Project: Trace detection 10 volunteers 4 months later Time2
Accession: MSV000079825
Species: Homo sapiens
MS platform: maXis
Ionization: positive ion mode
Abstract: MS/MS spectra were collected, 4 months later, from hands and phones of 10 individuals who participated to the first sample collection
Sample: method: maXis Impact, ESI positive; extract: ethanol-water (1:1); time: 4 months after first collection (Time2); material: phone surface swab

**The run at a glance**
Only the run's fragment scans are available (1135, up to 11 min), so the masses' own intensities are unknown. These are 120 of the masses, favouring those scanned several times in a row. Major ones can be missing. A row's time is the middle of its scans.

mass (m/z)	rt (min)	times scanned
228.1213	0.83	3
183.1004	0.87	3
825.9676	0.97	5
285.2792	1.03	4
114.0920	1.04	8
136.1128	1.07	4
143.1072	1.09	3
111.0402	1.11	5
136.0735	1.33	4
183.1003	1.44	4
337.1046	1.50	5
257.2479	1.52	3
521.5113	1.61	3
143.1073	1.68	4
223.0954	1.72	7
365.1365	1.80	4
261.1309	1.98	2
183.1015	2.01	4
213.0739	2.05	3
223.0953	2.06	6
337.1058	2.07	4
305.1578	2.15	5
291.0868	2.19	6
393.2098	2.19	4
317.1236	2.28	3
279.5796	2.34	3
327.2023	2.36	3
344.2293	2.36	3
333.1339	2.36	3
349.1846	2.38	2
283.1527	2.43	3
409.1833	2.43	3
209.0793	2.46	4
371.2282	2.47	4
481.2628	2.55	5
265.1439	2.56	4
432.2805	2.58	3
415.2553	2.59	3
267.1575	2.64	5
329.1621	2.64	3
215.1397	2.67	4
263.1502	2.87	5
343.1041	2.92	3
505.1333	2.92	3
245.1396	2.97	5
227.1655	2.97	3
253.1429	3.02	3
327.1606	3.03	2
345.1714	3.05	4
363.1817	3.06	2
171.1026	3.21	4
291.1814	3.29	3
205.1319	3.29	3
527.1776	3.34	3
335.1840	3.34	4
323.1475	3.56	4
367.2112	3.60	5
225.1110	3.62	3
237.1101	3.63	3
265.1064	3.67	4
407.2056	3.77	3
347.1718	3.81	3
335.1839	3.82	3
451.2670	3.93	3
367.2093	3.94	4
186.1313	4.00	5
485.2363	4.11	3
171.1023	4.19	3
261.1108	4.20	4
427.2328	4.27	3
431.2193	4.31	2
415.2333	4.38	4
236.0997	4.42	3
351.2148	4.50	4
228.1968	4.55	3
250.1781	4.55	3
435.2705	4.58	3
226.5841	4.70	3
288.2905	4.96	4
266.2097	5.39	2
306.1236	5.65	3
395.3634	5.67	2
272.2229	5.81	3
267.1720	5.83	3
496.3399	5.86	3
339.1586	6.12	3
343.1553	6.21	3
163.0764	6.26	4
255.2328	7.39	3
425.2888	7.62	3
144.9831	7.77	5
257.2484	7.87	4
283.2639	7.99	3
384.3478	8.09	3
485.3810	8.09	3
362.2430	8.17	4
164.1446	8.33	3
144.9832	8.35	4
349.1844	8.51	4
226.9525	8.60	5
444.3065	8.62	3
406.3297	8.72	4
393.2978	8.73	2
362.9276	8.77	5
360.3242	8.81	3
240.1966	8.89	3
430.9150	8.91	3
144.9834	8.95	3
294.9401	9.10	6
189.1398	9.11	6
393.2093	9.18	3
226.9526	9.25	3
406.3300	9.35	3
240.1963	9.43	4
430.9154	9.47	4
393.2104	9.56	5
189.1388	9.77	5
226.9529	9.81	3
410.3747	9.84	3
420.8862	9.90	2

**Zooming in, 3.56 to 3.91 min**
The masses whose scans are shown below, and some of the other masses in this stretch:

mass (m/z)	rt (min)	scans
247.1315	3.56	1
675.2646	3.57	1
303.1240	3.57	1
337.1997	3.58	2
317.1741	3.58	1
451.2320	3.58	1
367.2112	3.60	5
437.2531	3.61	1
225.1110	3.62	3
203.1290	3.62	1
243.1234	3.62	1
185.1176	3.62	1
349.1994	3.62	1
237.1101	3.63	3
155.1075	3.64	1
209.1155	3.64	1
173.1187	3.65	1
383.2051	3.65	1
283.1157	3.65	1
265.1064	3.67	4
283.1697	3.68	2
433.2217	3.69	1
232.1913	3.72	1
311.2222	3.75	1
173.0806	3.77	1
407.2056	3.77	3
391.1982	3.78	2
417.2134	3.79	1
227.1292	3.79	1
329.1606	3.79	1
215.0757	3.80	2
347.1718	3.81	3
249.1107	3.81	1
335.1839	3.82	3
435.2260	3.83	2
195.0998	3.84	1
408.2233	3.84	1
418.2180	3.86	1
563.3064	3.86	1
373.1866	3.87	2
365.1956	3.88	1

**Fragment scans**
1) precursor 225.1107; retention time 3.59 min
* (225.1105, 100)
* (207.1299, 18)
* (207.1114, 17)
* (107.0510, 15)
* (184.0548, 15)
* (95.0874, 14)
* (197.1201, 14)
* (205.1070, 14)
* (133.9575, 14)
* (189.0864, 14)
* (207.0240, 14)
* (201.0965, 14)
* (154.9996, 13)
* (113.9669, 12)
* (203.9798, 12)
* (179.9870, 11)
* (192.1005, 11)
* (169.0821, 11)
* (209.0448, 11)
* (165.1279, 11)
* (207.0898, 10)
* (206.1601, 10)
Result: Best ion formula, uncertain: C10H18NaO4+. This ion alone may not settle the call. Some main peaks are unassigned, so the spectrum may be mixed.

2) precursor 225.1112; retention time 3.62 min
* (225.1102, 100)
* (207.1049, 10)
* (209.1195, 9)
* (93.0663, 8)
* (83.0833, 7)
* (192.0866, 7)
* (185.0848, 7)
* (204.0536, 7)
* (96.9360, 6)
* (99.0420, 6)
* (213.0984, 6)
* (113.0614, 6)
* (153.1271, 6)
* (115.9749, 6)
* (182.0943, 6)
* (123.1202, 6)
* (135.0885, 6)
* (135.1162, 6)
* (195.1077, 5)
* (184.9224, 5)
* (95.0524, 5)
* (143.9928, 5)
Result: Best ion formula, uncertain: C12H17O4+. This ion alone may not settle the call.

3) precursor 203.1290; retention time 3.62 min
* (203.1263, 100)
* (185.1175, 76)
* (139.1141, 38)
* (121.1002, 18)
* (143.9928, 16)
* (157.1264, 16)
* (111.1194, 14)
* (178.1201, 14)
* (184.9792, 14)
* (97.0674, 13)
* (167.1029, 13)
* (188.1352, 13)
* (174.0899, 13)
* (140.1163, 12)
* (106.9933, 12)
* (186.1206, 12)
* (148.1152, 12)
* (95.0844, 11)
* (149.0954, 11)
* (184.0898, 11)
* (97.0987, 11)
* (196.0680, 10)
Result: Neutral losses: CH2O2 + H2O to 139.1141. The ion is C10H19O4+.

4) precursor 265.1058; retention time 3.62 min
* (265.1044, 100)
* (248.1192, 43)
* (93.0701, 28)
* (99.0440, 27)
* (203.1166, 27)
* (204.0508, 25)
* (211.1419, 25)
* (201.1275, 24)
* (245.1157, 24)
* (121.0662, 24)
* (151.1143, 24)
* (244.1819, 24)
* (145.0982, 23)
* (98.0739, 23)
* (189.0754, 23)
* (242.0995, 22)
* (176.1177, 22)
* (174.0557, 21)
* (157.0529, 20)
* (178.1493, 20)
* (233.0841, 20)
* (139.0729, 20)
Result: Best ion formula, uncertain: C14H17O5+. A better scan would help confirm this. Some main peaks are unassigned, so the spectrum may be mixed.

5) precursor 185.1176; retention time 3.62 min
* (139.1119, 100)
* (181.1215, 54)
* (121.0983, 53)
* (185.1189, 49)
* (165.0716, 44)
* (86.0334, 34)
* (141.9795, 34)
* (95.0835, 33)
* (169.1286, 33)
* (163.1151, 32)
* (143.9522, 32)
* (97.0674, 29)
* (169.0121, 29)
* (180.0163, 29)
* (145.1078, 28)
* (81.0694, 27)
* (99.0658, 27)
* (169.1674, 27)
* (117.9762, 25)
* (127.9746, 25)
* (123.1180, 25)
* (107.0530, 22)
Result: Neutral losses: CH2O2 to 139.1119. Best ion formula, uncertain: C10H17O3+. Some main peaks are unassigned, so the spectrum may be mixed.

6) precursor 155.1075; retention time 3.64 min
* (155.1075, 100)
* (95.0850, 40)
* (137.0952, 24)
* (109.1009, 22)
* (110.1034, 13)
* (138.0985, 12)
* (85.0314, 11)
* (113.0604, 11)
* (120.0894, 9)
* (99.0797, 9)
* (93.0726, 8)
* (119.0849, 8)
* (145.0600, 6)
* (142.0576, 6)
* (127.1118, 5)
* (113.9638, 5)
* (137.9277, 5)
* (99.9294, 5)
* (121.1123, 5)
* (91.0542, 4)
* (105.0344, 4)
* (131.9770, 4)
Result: Neutral losses: C3H6 to 113.0604. Best ion formula, uncertain: C9H15O2+. A better scan would help confirm this. Confidence 0.76.
Structure candidates for C9H14O2 [M+H]+, most likely first:
5-pent-1-enyloxolan-2-one, CCCC=CC1CCC(=O)O1 (0.10)
5-(3-methylbut-1-enyl)oxolan-2-one, CC(C)C=CC1CCC(=O)O1 (0.03)
none of these (0.87)

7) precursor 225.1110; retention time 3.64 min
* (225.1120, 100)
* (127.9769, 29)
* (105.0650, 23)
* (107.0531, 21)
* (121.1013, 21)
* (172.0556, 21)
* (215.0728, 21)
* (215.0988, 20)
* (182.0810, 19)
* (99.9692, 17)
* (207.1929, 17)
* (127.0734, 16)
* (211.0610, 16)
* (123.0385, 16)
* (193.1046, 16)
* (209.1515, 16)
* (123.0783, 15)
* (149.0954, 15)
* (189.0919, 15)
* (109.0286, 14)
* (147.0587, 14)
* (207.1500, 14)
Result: Neutral losses: 2 H2O to 189.0919. Best ion formula, uncertain: C12H17O4+. This ion alone may not settle the call. Some main peaks are unassigned, so the spectrum may be mixed.

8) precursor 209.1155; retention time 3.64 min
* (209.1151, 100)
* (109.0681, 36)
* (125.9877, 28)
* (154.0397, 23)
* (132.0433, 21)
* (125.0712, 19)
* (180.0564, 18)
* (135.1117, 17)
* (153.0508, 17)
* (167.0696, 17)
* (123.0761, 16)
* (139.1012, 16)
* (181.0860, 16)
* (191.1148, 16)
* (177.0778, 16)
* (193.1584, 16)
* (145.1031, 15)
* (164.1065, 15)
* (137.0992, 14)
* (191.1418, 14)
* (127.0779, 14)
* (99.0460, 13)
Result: Neutral losses: C2H4 to 181.0860, C3H6 to 167.0696. Best ion formula, uncertain: C12H17O3+. A better scan would help confirm this. Some main peaks are unassigned, so the spectrum may be mixed.

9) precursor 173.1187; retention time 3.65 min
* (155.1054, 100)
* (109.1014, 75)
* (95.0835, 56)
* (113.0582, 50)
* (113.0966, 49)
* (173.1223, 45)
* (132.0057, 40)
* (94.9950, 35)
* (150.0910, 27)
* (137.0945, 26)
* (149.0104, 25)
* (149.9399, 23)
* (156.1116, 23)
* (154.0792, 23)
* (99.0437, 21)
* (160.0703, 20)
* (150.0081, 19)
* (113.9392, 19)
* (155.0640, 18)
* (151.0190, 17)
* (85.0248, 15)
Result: Best ion formula, uncertain: C9H17O3+. Confidence 0.68.

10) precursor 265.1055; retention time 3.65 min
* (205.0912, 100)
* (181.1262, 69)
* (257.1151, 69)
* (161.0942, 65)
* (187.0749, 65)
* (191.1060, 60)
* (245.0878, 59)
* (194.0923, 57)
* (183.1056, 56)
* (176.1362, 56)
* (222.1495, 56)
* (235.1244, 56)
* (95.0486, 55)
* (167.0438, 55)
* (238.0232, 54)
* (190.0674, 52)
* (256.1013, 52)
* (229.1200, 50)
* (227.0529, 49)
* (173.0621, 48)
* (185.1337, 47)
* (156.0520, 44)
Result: Neutral losses: C2H2O3 to 191.1060. Best ion formula, uncertain: C14H17O5+. A better scan would help confirm this. Some main peaks are unassigned, so the spectrum may be mixed.

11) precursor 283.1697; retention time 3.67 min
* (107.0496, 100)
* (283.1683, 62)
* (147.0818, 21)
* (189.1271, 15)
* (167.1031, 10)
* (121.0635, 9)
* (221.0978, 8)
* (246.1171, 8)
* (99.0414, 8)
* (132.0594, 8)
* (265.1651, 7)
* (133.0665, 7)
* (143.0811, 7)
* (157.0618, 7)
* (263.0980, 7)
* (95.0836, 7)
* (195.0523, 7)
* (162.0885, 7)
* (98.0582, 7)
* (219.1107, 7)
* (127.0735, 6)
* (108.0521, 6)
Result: Best ion formula, uncertain: C19H23O2+. Confidence 0.81.

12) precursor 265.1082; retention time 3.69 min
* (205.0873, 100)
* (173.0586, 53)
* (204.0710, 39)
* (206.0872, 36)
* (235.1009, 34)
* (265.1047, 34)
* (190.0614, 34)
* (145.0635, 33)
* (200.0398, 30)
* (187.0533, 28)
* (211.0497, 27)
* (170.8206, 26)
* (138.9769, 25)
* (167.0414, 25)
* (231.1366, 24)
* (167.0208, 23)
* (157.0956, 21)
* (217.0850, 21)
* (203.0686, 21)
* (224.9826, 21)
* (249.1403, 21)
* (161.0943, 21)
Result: Neutral losses: CH2O to 235.1009, C2H4O2 to 205.0873. Best ion formula, uncertain: C14H17O5+. Some main peaks are unassigned, so the spectrum may be mixed.

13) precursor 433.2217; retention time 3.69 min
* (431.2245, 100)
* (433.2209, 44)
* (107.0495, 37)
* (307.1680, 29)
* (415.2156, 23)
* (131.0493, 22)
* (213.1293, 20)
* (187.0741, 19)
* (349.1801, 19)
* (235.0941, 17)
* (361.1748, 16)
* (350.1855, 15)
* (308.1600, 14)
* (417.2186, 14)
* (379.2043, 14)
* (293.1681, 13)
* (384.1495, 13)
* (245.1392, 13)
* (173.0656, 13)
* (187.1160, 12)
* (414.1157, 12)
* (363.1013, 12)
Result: Neutral losses: H2O to 415.2156. The ion is C24H33O7+. A better scan would help confirm this.

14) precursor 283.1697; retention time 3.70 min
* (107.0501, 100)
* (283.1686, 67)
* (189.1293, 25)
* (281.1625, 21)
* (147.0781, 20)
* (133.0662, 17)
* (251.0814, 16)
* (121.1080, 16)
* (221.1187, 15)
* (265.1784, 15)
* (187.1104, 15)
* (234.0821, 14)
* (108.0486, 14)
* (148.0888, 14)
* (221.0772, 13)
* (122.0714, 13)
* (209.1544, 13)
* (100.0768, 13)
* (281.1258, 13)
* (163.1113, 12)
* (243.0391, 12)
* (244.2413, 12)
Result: Best ion formula, uncertain: C19H23O2+.

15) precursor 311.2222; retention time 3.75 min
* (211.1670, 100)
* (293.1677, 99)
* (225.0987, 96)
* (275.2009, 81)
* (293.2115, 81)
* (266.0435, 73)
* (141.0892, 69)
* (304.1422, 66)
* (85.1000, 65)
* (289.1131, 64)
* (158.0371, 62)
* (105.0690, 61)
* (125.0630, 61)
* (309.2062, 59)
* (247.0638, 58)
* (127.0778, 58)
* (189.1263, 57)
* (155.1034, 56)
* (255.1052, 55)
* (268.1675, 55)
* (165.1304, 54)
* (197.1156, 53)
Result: Neutral losses: H2O to 293.2115, 2 H2O to 275.2009. Best ion formula, uncertain: C18H31O4+. Some main peaks are unassigned, so the spectrum may be mixed.

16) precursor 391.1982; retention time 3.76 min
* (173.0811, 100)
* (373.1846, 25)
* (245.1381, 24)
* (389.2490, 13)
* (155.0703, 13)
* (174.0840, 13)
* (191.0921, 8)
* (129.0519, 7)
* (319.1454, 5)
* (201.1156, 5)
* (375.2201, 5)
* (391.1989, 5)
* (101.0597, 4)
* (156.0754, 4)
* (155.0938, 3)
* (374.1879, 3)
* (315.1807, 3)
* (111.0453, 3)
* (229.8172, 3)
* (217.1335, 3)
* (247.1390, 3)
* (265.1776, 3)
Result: Ion C18H31O9+, likely [M+H]+ of C18H30O9; structure open. A better scan would help confirm this. Confidence 0.85.

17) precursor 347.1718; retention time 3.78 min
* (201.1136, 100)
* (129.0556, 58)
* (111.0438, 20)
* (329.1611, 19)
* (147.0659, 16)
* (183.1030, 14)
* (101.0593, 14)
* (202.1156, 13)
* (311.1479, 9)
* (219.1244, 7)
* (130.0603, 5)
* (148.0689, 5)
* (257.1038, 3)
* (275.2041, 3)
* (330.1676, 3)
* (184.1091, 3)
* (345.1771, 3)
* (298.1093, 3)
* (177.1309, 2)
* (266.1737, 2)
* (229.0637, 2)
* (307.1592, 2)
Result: Neutral losses: H2O to 329.1611, C6H10O4 to 201.1136. Ion C16H27O8+, likely [M+H]+ of C16H26O8; structure open. Confidence 0.87.
Structure candidates for C16H26O8 [M+H]+, most likely first:
6-[4-(5-carboxypentanoyloxy)butoxy]-6-oxohexanoic acid, O=C(O)CCCCC(=O)OCCCCOC(=O)CCCCC(=O)O (0.46)
6-[3-(5-carboxypentanoyloxy)butoxy]-6-oxohexanoic acid, CC(CCOC(=O)CCCCC(=O)O)OC(=O)CCCCC(=O)O (0.15)
CC(COC(=O)CCCCC(=O)O)COC(=O)CCCCC(=O)O (0.05)
none of these (0.34)

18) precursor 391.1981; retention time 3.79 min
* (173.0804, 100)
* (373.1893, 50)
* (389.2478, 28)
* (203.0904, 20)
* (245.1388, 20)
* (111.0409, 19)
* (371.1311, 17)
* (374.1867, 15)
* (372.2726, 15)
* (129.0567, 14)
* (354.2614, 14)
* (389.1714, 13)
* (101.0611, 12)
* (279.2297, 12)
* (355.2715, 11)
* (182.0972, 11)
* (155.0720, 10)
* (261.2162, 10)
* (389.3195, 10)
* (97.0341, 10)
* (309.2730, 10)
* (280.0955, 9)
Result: Neutral losses: H2O to 373.1893, C6H10O4 to 245.1388. Ion C18H31O9+, likely [M+H]+ of C18H30O9; structure open. A better scan would help confirm this. Confidence 0.80.

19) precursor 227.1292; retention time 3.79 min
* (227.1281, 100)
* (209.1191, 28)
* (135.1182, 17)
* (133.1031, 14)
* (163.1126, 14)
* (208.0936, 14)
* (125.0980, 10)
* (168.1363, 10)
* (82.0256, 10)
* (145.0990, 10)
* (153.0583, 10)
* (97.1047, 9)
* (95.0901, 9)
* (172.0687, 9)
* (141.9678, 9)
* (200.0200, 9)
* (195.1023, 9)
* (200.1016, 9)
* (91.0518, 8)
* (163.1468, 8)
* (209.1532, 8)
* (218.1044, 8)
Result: Neutral losses: H2O to 209.1191, CH4O to 195.1023, CH2O2 + H2O to 163.1126. Best ion formula, uncertain: C12H19O4+.

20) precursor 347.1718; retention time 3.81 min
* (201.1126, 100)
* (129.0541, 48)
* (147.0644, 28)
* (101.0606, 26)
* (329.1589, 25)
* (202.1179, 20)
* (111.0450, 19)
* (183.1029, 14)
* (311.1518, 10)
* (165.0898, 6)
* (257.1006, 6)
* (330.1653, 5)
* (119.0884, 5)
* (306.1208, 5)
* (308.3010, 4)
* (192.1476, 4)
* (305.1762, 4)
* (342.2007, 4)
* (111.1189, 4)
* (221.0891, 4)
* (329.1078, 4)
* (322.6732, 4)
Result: Neutral losses: C6H10O4 to 201.1126. Ion C16H27O8+, likely [M+H]+ of C16H26O8; structure open. Confidence 0.84.
Structure candidates for C16H26O8 [M+H]+, most likely first:
6-[4-(5-carboxypentanoyloxy)butoxy]-6-oxohexanoic acid, O=C(O)CCCCC(=O)OCCCCOC(=O)CCCCC(=O)O (0.46)
6-[3-(5-carboxypentanoyloxy)butoxy]-6-oxohexanoic acid, CC(CCOC(=O)CCCCC(=O)O)OC(=O)CCCCC(=O)O (0.15)
CC(COC(=O)CCCCC(=O)O)COC(=O)CCCCC(=O)O (0.05)
none of these (0.34)

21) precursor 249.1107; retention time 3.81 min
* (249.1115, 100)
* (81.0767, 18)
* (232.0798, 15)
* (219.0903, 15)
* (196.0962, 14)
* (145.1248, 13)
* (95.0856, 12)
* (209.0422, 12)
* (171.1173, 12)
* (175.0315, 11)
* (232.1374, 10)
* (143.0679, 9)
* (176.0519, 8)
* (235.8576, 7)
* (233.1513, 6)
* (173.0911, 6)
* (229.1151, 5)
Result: Best ion formula, uncertain: C12H18NaO4+. This ion alone may not settle the call.

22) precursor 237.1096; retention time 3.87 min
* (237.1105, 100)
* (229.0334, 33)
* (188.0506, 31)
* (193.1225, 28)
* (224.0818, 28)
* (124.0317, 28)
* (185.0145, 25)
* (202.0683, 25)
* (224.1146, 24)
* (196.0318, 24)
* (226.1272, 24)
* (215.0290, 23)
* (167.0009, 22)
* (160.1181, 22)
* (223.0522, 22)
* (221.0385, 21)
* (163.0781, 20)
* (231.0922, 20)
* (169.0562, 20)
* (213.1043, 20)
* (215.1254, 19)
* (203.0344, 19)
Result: Neutral losses: CO2 to 193.1225. Best ion formula, uncertain: C11H18NaO4+. This ion alone may not settle the call. Some main peaks are unassigned, so the spectrum may be mixed.

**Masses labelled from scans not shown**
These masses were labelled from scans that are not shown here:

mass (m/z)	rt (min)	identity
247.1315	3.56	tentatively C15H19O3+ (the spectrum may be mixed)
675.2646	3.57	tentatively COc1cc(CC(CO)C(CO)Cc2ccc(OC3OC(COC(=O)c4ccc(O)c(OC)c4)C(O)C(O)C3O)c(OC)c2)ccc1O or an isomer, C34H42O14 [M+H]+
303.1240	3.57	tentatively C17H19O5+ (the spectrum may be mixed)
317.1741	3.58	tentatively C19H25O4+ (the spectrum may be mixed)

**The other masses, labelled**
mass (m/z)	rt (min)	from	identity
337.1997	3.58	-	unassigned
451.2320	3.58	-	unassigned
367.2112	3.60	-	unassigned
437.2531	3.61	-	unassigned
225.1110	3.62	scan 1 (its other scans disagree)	tentatively C10H18NaO4+ (the spectrum may be mixed)
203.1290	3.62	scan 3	probably C10H19O4+
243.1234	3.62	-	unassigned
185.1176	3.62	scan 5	tentatively C10H17O3+ (the spectrum may be mixed)
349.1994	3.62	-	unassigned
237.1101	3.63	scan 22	tentatively C11H18NaO4+ (the spectrum may be mixed)
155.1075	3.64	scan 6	tentatively C9H15O2+
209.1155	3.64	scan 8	tentatively C12H17O3+ (the spectrum may be mixed)
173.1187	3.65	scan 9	tentatively C9H17O3+
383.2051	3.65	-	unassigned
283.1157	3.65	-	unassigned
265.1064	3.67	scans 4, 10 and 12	tentatively C14H17O5+ (the spectrum may be mixed)
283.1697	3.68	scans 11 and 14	tentatively C19H23O2+
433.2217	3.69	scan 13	probably C24H33O7+
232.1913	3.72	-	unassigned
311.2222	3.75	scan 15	tentatively C18H31O4+ (the spectrum may be mixed)
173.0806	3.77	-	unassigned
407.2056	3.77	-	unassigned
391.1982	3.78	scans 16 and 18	probably C18H30O9 [M+H]+
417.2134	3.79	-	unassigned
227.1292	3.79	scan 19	tentatively C12H19O4+
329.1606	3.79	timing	probably [M+H-H2O]+ of the molecule that gives 347.1718 (C16H26O8)
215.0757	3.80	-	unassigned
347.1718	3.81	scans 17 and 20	probably C16H26O8 [M+H]+
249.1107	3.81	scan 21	tentatively C12H18NaO4+
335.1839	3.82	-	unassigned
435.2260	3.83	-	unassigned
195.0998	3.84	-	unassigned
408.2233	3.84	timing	probably [M+NH4]+ of the molecule that gives 391.1982 (C18H30O9)
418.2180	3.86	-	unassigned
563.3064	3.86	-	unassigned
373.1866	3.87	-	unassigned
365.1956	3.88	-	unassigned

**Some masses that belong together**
- At 3.78 min, 2 masses probably come from one molecule, C18H30O9: 391.1982 [M+H]+ and 408.2233 [M+NH4]+.
- At 3.81 min, 2 masses probably come from one molecule, C16H26O8: 347.1718 [M+H]+ and 329.1606 [M+H-H2O]+.